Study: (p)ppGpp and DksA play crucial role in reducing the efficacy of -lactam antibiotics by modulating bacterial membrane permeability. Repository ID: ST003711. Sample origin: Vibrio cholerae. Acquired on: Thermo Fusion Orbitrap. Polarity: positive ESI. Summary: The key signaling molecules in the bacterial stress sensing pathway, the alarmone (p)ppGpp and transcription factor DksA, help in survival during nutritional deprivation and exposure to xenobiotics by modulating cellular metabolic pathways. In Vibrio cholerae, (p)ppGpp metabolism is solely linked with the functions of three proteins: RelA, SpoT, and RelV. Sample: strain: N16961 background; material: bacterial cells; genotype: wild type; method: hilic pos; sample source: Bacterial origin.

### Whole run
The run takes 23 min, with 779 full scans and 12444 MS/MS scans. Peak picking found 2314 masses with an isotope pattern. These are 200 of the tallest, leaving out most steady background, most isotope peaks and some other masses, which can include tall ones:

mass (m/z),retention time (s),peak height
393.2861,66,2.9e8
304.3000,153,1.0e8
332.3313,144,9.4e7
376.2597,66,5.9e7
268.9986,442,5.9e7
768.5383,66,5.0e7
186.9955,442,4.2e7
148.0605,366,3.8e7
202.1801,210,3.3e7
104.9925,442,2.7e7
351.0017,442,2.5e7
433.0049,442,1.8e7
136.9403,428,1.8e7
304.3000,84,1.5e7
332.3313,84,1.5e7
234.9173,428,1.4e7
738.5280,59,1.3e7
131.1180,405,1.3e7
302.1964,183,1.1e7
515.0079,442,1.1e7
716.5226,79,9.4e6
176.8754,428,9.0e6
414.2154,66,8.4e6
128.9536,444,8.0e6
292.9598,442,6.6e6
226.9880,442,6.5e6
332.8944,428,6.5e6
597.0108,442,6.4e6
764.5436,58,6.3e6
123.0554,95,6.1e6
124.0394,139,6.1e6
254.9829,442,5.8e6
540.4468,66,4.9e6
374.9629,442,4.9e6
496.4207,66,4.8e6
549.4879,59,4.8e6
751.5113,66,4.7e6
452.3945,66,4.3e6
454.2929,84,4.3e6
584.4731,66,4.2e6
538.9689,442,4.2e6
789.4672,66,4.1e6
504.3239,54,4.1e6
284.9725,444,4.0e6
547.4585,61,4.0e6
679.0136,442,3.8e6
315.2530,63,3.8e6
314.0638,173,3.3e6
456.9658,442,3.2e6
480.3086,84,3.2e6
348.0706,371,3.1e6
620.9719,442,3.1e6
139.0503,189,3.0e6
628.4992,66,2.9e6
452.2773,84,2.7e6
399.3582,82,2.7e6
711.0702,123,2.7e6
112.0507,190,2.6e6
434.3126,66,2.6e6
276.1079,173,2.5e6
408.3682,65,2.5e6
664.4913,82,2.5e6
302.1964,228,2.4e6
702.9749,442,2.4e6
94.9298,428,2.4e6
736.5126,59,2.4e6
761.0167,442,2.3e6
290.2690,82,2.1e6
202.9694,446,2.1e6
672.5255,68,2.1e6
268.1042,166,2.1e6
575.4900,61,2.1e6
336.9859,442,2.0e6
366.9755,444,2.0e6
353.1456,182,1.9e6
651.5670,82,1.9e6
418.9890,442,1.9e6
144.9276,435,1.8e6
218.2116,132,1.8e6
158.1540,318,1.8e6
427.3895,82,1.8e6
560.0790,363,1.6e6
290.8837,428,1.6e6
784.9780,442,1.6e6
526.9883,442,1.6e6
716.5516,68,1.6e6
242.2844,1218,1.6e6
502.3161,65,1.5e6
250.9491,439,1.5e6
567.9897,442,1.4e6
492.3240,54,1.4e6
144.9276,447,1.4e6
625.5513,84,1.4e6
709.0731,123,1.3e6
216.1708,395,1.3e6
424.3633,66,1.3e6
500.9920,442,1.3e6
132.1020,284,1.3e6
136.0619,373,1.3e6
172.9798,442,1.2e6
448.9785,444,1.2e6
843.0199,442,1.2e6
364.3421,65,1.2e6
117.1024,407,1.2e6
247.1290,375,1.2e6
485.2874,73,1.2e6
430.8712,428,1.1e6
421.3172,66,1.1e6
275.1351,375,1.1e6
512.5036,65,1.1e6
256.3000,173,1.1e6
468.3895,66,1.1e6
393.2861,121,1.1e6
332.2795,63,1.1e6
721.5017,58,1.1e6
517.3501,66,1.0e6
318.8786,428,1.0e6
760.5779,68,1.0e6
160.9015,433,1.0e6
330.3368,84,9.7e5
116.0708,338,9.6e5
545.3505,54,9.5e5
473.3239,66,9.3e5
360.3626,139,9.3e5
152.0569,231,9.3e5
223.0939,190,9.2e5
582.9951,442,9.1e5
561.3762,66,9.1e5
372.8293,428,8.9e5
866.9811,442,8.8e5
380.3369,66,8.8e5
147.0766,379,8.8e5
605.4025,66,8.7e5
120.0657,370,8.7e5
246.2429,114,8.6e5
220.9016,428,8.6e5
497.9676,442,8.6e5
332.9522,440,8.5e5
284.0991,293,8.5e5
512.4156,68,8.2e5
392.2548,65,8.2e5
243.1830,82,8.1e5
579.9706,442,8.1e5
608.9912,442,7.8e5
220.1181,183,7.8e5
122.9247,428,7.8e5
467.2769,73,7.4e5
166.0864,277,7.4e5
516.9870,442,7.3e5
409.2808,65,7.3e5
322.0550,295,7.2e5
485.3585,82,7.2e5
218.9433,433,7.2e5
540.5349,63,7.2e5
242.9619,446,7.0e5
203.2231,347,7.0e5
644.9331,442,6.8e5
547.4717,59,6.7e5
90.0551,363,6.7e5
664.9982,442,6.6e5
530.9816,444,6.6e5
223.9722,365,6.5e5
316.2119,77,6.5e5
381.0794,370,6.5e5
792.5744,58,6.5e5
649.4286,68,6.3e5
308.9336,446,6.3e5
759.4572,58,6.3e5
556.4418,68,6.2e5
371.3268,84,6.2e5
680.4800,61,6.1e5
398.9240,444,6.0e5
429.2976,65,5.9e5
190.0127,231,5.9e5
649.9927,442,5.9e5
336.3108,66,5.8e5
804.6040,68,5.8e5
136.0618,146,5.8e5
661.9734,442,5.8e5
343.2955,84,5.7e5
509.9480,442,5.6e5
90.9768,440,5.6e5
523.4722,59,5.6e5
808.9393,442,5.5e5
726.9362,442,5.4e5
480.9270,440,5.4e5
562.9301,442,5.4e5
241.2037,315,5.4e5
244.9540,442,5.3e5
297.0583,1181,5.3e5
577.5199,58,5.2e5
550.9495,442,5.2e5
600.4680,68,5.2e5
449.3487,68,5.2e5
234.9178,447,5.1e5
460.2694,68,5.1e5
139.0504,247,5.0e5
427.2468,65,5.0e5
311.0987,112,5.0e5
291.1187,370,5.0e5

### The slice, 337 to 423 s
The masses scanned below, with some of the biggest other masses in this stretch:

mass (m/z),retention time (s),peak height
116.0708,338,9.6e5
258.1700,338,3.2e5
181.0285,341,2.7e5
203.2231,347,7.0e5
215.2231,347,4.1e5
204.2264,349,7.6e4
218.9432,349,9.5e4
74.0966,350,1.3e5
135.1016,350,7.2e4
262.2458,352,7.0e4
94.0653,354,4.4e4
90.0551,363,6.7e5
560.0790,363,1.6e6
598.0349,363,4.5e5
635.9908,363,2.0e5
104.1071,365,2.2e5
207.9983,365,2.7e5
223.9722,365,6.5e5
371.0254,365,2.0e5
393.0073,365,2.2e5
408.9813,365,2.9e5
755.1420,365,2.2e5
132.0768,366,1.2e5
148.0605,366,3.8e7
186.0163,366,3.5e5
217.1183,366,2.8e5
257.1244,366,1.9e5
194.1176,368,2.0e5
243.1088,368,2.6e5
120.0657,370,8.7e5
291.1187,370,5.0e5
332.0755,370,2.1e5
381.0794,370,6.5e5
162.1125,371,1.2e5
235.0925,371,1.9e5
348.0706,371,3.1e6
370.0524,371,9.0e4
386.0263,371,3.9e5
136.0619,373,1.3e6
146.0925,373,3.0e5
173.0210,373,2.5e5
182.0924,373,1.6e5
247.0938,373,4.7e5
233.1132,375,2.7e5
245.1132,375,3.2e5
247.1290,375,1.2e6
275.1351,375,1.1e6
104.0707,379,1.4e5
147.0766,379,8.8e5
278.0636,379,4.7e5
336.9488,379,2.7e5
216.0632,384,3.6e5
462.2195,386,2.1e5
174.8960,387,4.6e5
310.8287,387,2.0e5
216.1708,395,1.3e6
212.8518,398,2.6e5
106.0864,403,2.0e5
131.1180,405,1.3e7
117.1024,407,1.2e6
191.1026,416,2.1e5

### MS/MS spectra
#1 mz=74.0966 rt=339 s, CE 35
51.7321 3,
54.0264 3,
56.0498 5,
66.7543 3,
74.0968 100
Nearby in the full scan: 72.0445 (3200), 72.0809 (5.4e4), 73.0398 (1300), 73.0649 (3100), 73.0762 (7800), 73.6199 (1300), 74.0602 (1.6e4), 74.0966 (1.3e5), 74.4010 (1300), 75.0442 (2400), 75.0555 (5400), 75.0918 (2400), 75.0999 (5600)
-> Best ion formula, uncertain: C4H12N+. A better scan would help confirm this.

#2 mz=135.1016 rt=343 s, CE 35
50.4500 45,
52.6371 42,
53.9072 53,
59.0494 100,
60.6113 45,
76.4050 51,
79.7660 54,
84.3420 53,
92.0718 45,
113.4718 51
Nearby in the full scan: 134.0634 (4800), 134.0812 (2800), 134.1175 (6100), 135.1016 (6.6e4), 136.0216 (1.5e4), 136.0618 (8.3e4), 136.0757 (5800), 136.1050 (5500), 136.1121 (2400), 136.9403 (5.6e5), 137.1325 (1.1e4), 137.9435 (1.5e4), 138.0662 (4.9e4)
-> Likely formula C6H14O3 ([M+H]+, ion C6H15O3+). Much of the strong signal is not assigned to this ion.

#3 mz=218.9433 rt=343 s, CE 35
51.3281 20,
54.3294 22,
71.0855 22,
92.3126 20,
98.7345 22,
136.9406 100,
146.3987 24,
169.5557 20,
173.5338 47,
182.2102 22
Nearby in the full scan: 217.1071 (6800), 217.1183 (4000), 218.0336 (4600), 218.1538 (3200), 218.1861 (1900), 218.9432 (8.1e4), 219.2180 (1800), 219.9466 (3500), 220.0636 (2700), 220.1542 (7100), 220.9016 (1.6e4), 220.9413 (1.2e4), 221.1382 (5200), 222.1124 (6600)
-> Reads as inorganic or metal-containing ion. A better scan would help confirm this. (p = 0.78)

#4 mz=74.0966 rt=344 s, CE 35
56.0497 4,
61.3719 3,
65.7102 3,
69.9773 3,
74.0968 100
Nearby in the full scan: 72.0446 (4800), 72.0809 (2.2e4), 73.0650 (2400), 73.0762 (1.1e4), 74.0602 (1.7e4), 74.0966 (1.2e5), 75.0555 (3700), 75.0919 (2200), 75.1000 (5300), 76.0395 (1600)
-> Best ion formula, uncertain: C4H12N+. A better scan would help confirm this.

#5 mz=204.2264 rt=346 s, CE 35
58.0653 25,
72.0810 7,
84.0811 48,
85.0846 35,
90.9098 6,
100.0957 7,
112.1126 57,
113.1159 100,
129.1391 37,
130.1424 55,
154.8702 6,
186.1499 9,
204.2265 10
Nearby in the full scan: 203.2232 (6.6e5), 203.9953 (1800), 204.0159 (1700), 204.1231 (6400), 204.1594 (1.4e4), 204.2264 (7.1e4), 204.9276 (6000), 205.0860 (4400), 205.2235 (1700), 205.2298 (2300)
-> Composition C10H27N4+; not identified further. What was isolated is the M+1 isotope of that ion.

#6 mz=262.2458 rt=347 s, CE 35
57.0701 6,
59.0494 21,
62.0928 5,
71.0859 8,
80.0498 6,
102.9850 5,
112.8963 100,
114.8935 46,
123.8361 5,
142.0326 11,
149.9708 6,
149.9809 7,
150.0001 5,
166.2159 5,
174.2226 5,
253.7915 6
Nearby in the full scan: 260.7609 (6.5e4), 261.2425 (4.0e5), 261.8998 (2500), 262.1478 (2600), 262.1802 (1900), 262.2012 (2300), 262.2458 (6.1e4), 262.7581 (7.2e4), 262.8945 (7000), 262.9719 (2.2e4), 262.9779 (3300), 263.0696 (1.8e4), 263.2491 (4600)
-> Composition C15H33O3+; not identified further. What was isolated is the M+1 isotope of that ion. The spectrum may be mixed.

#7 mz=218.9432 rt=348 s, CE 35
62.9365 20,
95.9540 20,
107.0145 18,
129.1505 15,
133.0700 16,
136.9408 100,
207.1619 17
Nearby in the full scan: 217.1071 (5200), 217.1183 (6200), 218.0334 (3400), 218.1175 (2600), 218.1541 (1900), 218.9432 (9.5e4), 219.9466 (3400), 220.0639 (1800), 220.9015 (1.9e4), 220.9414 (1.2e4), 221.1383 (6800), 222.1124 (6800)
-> Reads as inorganic or metal-containing ion. A better scan would help confirm this. (p = 0.78)

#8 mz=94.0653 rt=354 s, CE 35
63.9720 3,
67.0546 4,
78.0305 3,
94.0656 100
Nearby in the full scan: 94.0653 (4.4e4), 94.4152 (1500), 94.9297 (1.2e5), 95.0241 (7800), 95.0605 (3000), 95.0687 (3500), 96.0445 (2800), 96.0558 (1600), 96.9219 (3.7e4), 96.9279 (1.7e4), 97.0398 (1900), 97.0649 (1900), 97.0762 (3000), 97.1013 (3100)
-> Composition C6H8N+; not identified further.

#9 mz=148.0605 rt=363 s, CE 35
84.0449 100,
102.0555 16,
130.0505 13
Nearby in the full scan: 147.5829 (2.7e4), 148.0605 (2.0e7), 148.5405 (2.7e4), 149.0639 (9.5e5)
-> Best structure, with high confidence: glutamic acid, NC(CCC(=O)O)C(=O)O (C5H9NO4, [M+H]+). (p = 0.94).
Ranked candidates for C5H9NO4 [M+H]+:
glutamic acid, NC(CCC(=O)O)C(=O)O: 0.94
other: 0.06
Annotated peaks:
84.0449 C4H6NO+
102.0555 C4H8NO2+
130.0505 C5H8NO3+

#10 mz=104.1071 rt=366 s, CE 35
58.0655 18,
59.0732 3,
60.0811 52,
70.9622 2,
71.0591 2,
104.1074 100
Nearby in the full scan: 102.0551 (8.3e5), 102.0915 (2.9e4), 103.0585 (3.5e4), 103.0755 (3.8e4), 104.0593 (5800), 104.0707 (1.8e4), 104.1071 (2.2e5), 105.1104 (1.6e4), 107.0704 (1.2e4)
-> Best structure, with high confidence: Choline, C[N+](C)(C)CCO (C5H14NO, [M]+). (p = 0.93). Class: Organonitrogen compounds.
Ranked candidates for C5H14NO [M]+:
Choline, C[N+](C)(C)CCO: 0.93
other: 0.07
Annotated peaks:
58.0655 C3H8N+ dimethyliminium
60.0811 C3H10N+ protonated trimethylamine
104.1074 C5H14NO+ precursor

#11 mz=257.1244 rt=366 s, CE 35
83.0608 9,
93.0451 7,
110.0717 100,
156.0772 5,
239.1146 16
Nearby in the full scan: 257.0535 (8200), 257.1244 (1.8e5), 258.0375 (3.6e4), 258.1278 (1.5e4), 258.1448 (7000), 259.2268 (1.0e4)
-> Likely formula C10H16N4O4 ([M+H]+, ion C10H17N4O4+). (p = 0.98).
Ranked candidates for C10H16N4O4 [M+H]+:
Histidylthreonine, CC(O)C(NC(=O)C(N)Cc1c[nH]cn1)C(=O)O: 0.42
Thr-His, CC(O)C(N)C(=O)NC(Cc1cnc[nH]1)C(=O)O: 0.07
other: 0.51
Annotated peaks:
83.0608 C4H7N2+
93.0451 C5H5N2+
110.0717 C5H8N3+
156.0772 C6H10N3O2+
239.1146 C10H15N4O3+

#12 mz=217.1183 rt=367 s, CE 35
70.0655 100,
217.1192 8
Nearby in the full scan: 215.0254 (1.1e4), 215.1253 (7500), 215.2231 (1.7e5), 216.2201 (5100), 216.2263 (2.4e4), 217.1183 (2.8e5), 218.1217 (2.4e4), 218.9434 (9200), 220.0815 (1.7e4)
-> Composition C9H17N2O4+; not identified further. (p = 1.00). Class: Carboxylic acids and derivatives.
Ranked candidates for C9H16N2O4 [M+H]+:
2,5-Bis(acetylamino)pentanoic acid, CC(=O)NCCCC(NC(C)=O)C(=O)O: 0.15
other: 0.85
Annotated peaks:
70.0655 C4H8N+
217.1192 C9H17N2O4+ precursor

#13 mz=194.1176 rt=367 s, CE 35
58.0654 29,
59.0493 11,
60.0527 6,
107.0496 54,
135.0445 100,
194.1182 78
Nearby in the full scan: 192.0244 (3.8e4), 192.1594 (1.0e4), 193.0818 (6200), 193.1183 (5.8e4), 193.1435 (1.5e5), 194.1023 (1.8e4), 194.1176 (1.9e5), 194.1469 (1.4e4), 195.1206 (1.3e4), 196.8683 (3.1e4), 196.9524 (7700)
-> Likely formula C11H16NO2 ([M]+, ion C11H16NO2+). (p = 0.86).
Ranked candidates for C11H16NO2 [M]+:
(4-carboxyphenyl)methyl-trimethylazanium, C[N+](C)(C)Cc1ccc(C(=O)O)cc1: 0.56
(3-carboxyphenyl)methyl-trimethylazanium, C[N+](C)(C)Cc1cccc(C(=O)O)c1: 0.06
other: 0.38
Annotated peaks:
58.0654 C3H8N+
59.0493 C3H7O+
107.0496 C7H7O+
135.0445 C8H7O2+
194.1182 C11H16NO2+ precursor

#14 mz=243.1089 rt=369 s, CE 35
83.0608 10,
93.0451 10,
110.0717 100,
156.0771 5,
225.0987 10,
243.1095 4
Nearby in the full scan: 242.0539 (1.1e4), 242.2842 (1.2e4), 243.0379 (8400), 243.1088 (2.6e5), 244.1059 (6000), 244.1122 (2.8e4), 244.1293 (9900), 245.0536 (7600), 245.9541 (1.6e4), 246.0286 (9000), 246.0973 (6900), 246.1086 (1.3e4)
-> Composition C9H15N4O4+; not identified further. (p = 1.00).
Annotated peaks:
83.0608 C4H7N2+
93.0451 C5H5N2+
110.0717 C5H8N3+
156.0771 C6H10N3O2+
225.0987 C9H13N4O3+
243.1095 C9H15N4O4+ precursor

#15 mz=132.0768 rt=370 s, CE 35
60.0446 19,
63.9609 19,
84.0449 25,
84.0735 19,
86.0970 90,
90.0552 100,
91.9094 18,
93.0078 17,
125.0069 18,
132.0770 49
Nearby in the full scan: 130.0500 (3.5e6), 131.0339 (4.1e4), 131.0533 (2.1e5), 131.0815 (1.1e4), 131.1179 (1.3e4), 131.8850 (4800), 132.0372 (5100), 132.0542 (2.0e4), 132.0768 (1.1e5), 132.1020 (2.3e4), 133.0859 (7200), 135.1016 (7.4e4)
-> [M+H]+ of C4H9N3O2; best candidate, uncertain: Creatine, CN(CC(=O)O)C(=N)N.

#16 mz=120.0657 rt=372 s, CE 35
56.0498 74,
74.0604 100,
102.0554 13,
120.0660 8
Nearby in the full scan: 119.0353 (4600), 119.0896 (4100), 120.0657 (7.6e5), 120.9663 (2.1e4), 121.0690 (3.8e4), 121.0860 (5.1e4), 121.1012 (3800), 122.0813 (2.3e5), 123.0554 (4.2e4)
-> Composition C4H10NO3+; not identified further. May be an in-source fragment. (p = 1.00).
Annotated peaks:
56.0498 C3H6N+
74.0604 C3H8NO+
102.0554 C4H8NO2+
120.0660 C4H10NO3+ precursor

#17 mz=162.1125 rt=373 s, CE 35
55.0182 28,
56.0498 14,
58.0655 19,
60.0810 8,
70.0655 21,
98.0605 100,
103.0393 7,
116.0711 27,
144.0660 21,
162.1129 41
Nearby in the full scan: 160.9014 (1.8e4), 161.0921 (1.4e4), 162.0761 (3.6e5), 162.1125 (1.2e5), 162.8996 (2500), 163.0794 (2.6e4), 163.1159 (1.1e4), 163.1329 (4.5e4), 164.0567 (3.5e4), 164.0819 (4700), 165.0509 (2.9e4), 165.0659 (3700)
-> Composition C7H16NO3+; not identified further. (p = 1.00).
Annotated peaks:
55.0182 C3H3O+
56.0498 C3H6N+
58.0655 C3H8N+
60.0810 C3H10N+
70.0655 C4H8N+
98.0605 C5H8NO+
103.0393 C4H7O3+
116.0711 C5H10NO2+
162.1129 C7H16NO3+ precursor

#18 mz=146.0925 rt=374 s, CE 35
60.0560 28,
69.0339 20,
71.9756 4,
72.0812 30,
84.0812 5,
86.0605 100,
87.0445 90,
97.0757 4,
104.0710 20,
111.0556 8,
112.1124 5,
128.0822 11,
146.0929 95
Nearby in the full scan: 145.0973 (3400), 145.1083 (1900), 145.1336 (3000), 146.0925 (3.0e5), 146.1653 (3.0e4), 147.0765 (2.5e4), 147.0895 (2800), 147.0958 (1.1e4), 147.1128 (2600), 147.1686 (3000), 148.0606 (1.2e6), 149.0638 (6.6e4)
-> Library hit: 4-guanidinobutanoic acid; C5H11N3O2; [M+H]+; N=C(N)NCCCC(=O)O.
Annotated peaks:
69.0339 C4H5O+
72.0812 C4H10N+
86.0605 C4H8NO+
87.0445 C4H7O2+ (piece *CCCC(=O)O)
104.0710 C4H10NO2+
111.0556 C5H7N2O+
128.0822 C5H10N3O+
146.0929 C5H12N3O2+ precursor

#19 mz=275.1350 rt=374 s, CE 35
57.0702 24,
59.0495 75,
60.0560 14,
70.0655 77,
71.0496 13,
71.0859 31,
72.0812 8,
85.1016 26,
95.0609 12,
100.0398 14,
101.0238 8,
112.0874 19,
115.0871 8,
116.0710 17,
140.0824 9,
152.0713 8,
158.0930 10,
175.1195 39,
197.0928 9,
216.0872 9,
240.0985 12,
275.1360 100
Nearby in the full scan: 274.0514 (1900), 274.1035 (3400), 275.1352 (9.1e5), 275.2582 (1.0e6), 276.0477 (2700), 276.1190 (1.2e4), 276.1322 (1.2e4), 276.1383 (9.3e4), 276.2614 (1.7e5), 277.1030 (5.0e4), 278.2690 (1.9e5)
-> Likely formula C10H18N4O5 ([M+H]+, ion C10H19N4O5+). (p = 1.00). Class: Carboxylic acids and derivatives.
Annotated peaks:
57.0702 C4H9+
59.0495 C3H7O+
70.0655 C4H8N+
71.0496 C4H7O+
71.0859 C5H11+
72.0812 C4H10N+
85.1016 C6H13+
95.0609 C5H7N2+
100.0398 C4H6NO2+
101.0238 C4H5O3+
112.0874 C5H10N3+
115.0871 C5H11N2O+
116.0710 C5H10NO2+
140.0824 C6H10N3O+
152.0713 C8H10NO2+
158.0930 C6H12N3O2+
175.1195 C6H15N4O2+
197.0928 C9H13N2O3+
216.0872 C9H14NO5+
240.0985 C10H14N3O4+
275.1360 C10H19N4O5+ precursor

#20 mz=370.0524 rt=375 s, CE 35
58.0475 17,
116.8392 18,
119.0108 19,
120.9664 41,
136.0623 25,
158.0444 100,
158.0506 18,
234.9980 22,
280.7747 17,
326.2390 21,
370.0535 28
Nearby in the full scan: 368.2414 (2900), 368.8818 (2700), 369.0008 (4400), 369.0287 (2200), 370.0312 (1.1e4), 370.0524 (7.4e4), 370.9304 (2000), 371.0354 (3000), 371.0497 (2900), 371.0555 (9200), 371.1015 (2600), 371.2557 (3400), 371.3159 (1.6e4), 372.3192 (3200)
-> [M+Na]+ of C10H14N5O7P; a weak lead is adenosine 5'-monophosphate, Nc1ncnc2c1ncn2C1OC(COP(=O)(O)O)C(O)C1O or something close to it. Another ion of the same compound would help confirm this. (p = 0.53).
Annotated peaks:
119.0108 C5H4NaO2+
136.0623 C5H6N5+
370.0535 C10H14N5NaO7P+ precursor

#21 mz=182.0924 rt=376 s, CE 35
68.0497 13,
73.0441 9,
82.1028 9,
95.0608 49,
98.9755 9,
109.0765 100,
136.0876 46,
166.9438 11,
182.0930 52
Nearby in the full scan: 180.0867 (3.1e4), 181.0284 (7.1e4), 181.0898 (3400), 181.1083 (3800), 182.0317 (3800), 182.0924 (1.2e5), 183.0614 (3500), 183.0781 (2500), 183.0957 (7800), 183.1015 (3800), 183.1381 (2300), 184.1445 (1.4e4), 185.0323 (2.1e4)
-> Likely formula C8H11N3O2 ([M+H]+, ion C8H12N3O2+). (p = 0.96).
Ranked candidates for C8H11N3O2 [M+H]+:
CC1NC(C(=O)O)Cc2[nH]cnc21: 0.36
CC1(C(=O)O)Cc2nc[nH]c2CN1: 0.10
CC1(C(=O)O)NCCc2[nH]cnc21: 0.04
Cn1cnc2c1CC(C(=O)O)NC2: 0.03
other: 0.47
Annotated peaks:
68.0497 C4H6N+
95.0608 C5H7N2+
109.0765 C6H9N2+
136.0876 C7H10N3+
182.0930 C8H12N3O2+ precursor

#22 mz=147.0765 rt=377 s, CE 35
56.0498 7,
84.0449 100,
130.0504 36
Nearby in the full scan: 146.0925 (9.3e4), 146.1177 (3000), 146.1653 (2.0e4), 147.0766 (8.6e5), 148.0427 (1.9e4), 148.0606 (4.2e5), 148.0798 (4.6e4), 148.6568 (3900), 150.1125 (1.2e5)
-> Neutral formula C5H10N2O3 ([M+H]+); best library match Glutamine, SMILES N=C(O)CCC(N)C(=O)O.
Annotated peaks:
56.0498 C3H6N+
84.0449 C4H6NO+
130.0504 C5H8NO3+

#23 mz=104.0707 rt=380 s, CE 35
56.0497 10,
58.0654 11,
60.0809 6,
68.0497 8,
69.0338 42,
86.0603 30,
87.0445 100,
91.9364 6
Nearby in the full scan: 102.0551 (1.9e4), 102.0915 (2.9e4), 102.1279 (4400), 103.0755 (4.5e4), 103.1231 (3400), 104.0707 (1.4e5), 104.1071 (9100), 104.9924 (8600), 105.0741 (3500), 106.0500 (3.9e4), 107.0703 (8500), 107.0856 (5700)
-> Putatively gamma-Aminobutyric acid (C4H9NO2, [M+H]+): O=C(O)CCCN The spectrum does not separate it from 3-aminoisobutanoic acid (CC(CN)C(=O)O).
Annotated peaks:
60.0809 C3H10N+
68.0497 C4H6N+
69.0338 C4H5O+
86.0603 C4H8NO+
87.0445 C4H7O2+

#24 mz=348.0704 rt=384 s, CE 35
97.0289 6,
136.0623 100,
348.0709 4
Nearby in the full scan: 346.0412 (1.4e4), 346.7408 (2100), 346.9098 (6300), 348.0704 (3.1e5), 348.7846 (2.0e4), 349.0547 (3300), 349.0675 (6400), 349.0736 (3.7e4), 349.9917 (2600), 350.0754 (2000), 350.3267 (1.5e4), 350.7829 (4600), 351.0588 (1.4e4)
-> Appears at about the same time as scan 20, and together they fit one molecule, C10H14N5O7P, as [M+Na]+ there and [M+H]+ here. [M+H]+ of C10H14N5O7P, probably adenosine 5'-monophosphate, Nc1ncnc2c1ncn2C1OC(COP(=O)(O)O)C(O)C1O. (p = 0.82). Class: Purine nucleotides.
Ranked candidates for C10H14N5O7P [M+H]+:
adenosine 5'-monophosphate, Nc1ncnc2c1ncn2C1OC(COP(=O)(O)O)C(O)C1O: 0.82
other: 0.18
Annotated peaks:
97.0289 C5H5O2+
136.0623 C5H6N5+ protonated adenine
348.0709 C10H15N5O7P+ precursor

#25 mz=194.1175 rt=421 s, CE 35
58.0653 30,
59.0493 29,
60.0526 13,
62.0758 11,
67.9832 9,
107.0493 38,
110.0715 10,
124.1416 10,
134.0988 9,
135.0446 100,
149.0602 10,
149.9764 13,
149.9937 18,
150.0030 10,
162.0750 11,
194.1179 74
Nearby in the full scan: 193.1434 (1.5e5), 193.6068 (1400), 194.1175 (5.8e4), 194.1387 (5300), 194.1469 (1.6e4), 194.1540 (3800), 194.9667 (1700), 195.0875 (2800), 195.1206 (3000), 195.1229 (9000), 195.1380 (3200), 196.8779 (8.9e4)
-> Composition C11H16NO2+; not identified further. A better scan would help confirm this. (p = 0.98).
Ranked candidates for C11H16NO2 [M]+:
(4-carboxyphenyl)methyl-trimethylazanium, C[N+](C)(C)Cc1ccc(C(=O)O)cc1: 0.27
other: 0.73
Annotated peaks:
58.0653 C3H8N+
59.0493 C3H7O+
107.0493 C7H7O+
135.0446 C8H7O2+
149.0602 C9H9O2+
194.1179 C11H16NO2+ precursor

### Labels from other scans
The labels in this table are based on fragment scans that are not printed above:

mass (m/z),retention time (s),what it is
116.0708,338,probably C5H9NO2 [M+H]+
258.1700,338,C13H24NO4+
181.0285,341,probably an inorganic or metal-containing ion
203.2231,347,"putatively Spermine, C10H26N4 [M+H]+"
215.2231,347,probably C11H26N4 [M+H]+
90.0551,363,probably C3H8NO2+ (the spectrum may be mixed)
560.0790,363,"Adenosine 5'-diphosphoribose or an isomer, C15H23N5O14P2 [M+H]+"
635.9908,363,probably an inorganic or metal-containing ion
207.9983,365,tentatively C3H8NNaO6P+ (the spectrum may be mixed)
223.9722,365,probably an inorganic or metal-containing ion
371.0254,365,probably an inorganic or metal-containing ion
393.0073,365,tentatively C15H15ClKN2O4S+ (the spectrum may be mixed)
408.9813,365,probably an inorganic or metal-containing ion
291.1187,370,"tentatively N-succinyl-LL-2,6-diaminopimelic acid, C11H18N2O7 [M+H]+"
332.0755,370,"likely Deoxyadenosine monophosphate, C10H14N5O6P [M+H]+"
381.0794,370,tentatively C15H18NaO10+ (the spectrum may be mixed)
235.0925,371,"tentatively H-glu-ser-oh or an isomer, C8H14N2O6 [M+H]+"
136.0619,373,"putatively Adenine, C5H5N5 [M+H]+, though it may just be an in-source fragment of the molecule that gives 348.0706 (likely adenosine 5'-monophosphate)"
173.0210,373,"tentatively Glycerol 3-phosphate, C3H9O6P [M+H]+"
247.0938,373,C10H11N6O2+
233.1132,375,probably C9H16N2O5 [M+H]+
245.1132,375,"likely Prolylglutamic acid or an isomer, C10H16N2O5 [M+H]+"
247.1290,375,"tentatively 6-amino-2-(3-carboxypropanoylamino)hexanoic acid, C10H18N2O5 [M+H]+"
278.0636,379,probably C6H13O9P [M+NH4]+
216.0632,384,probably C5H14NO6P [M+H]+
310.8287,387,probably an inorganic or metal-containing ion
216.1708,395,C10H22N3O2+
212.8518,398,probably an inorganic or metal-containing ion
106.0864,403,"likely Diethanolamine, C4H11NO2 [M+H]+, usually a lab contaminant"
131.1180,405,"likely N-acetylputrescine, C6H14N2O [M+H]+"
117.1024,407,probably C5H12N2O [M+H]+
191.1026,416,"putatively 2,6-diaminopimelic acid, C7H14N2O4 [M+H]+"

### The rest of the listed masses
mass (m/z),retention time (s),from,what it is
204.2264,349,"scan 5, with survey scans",probably an isotope peak of 203.2231
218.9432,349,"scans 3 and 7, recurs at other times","probably an inorganic or metal-containing ion (perhaps background, or a peak's tail)"
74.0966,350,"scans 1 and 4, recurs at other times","tentatively C4H12N+ (perhaps background, or a peak's tail)"
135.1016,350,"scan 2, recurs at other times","probably C6H14O3 [M+H]+ (the spectrum may be mixed) (perhaps background, or a peak's tail)"
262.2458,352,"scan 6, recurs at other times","perhaps an isotope peak of C15H33O3+ (perhaps background, or a peak's tail)"
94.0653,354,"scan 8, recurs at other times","probably C6H8N+ (perhaps background, or a peak's tail)"
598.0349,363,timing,probably [M+K]+ of the molecule that gives 560.0790 (Adenosine 5'-diphosphoribose or an isomer)
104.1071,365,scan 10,"Choline, C5H14NO [M]+"
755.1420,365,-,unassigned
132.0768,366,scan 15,"tentatively Creatine, C4H9N3O2 [M+H]+"
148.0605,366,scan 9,"glutamic acid, C5H9NO4 [M+H]+"
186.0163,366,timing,probably [M+K]+ of the molecule that gives 148.0605 (glutamic acid)
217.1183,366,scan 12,C9H17N2O4+
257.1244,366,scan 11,probably C10H16N4O4 [M+H]+
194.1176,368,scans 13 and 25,probably C11H16NO2 [M]+
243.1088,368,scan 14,C9H15N4O4+
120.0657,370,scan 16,C4H10NO3+
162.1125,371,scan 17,C7H16NO3+
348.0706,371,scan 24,"likely adenosine 5'-monophosphate, C10H14N5O7P [M+H]+"
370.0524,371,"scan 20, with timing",probably [M+Na]+ of the molecule that gives 348.0706 (likely adenosine 5'-monophosphate)
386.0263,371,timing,probably [M+K]+ of the molecule that gives 348.0706 (likely adenosine 5'-monophosphate)
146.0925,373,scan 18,"putatively 4-guanidinobutanoic acid, C5H11N3O2 [M+H]+"
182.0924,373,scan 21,probably C8H11N3O2 [M+H]+
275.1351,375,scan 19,probably C10H18N4O5 [M+H]+
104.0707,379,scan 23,"putatively gamma-Aminobutyric acid or an isomer, C4H9NO2 [M+H]+"
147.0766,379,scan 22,"putatively Glutamine, C5H10N2O3 [M+H]+"
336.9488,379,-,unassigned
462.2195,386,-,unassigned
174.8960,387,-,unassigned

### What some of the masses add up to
- At 363 s, 2 masses probably come from one molecule, Adenosine 5'-diphosphoribose or an isomer (C15H23N5O14P2): 560.0790 [M+H]+ and 598.0349 [M+K]+.
- At 366 s, 2 masses probably come from one molecule, glutamic acid (C5H9NO4): 148.0605 [M+H]+ and 186.0163 [M+K]+.
- At 371 s, 3 masses probably come from one molecule, likely adenosine 5'-monophosphate (C10H14N5O7P): 348.0706 [M+H]+, 370.0524 [M+Na]+ and 386.0263 [M+K]+.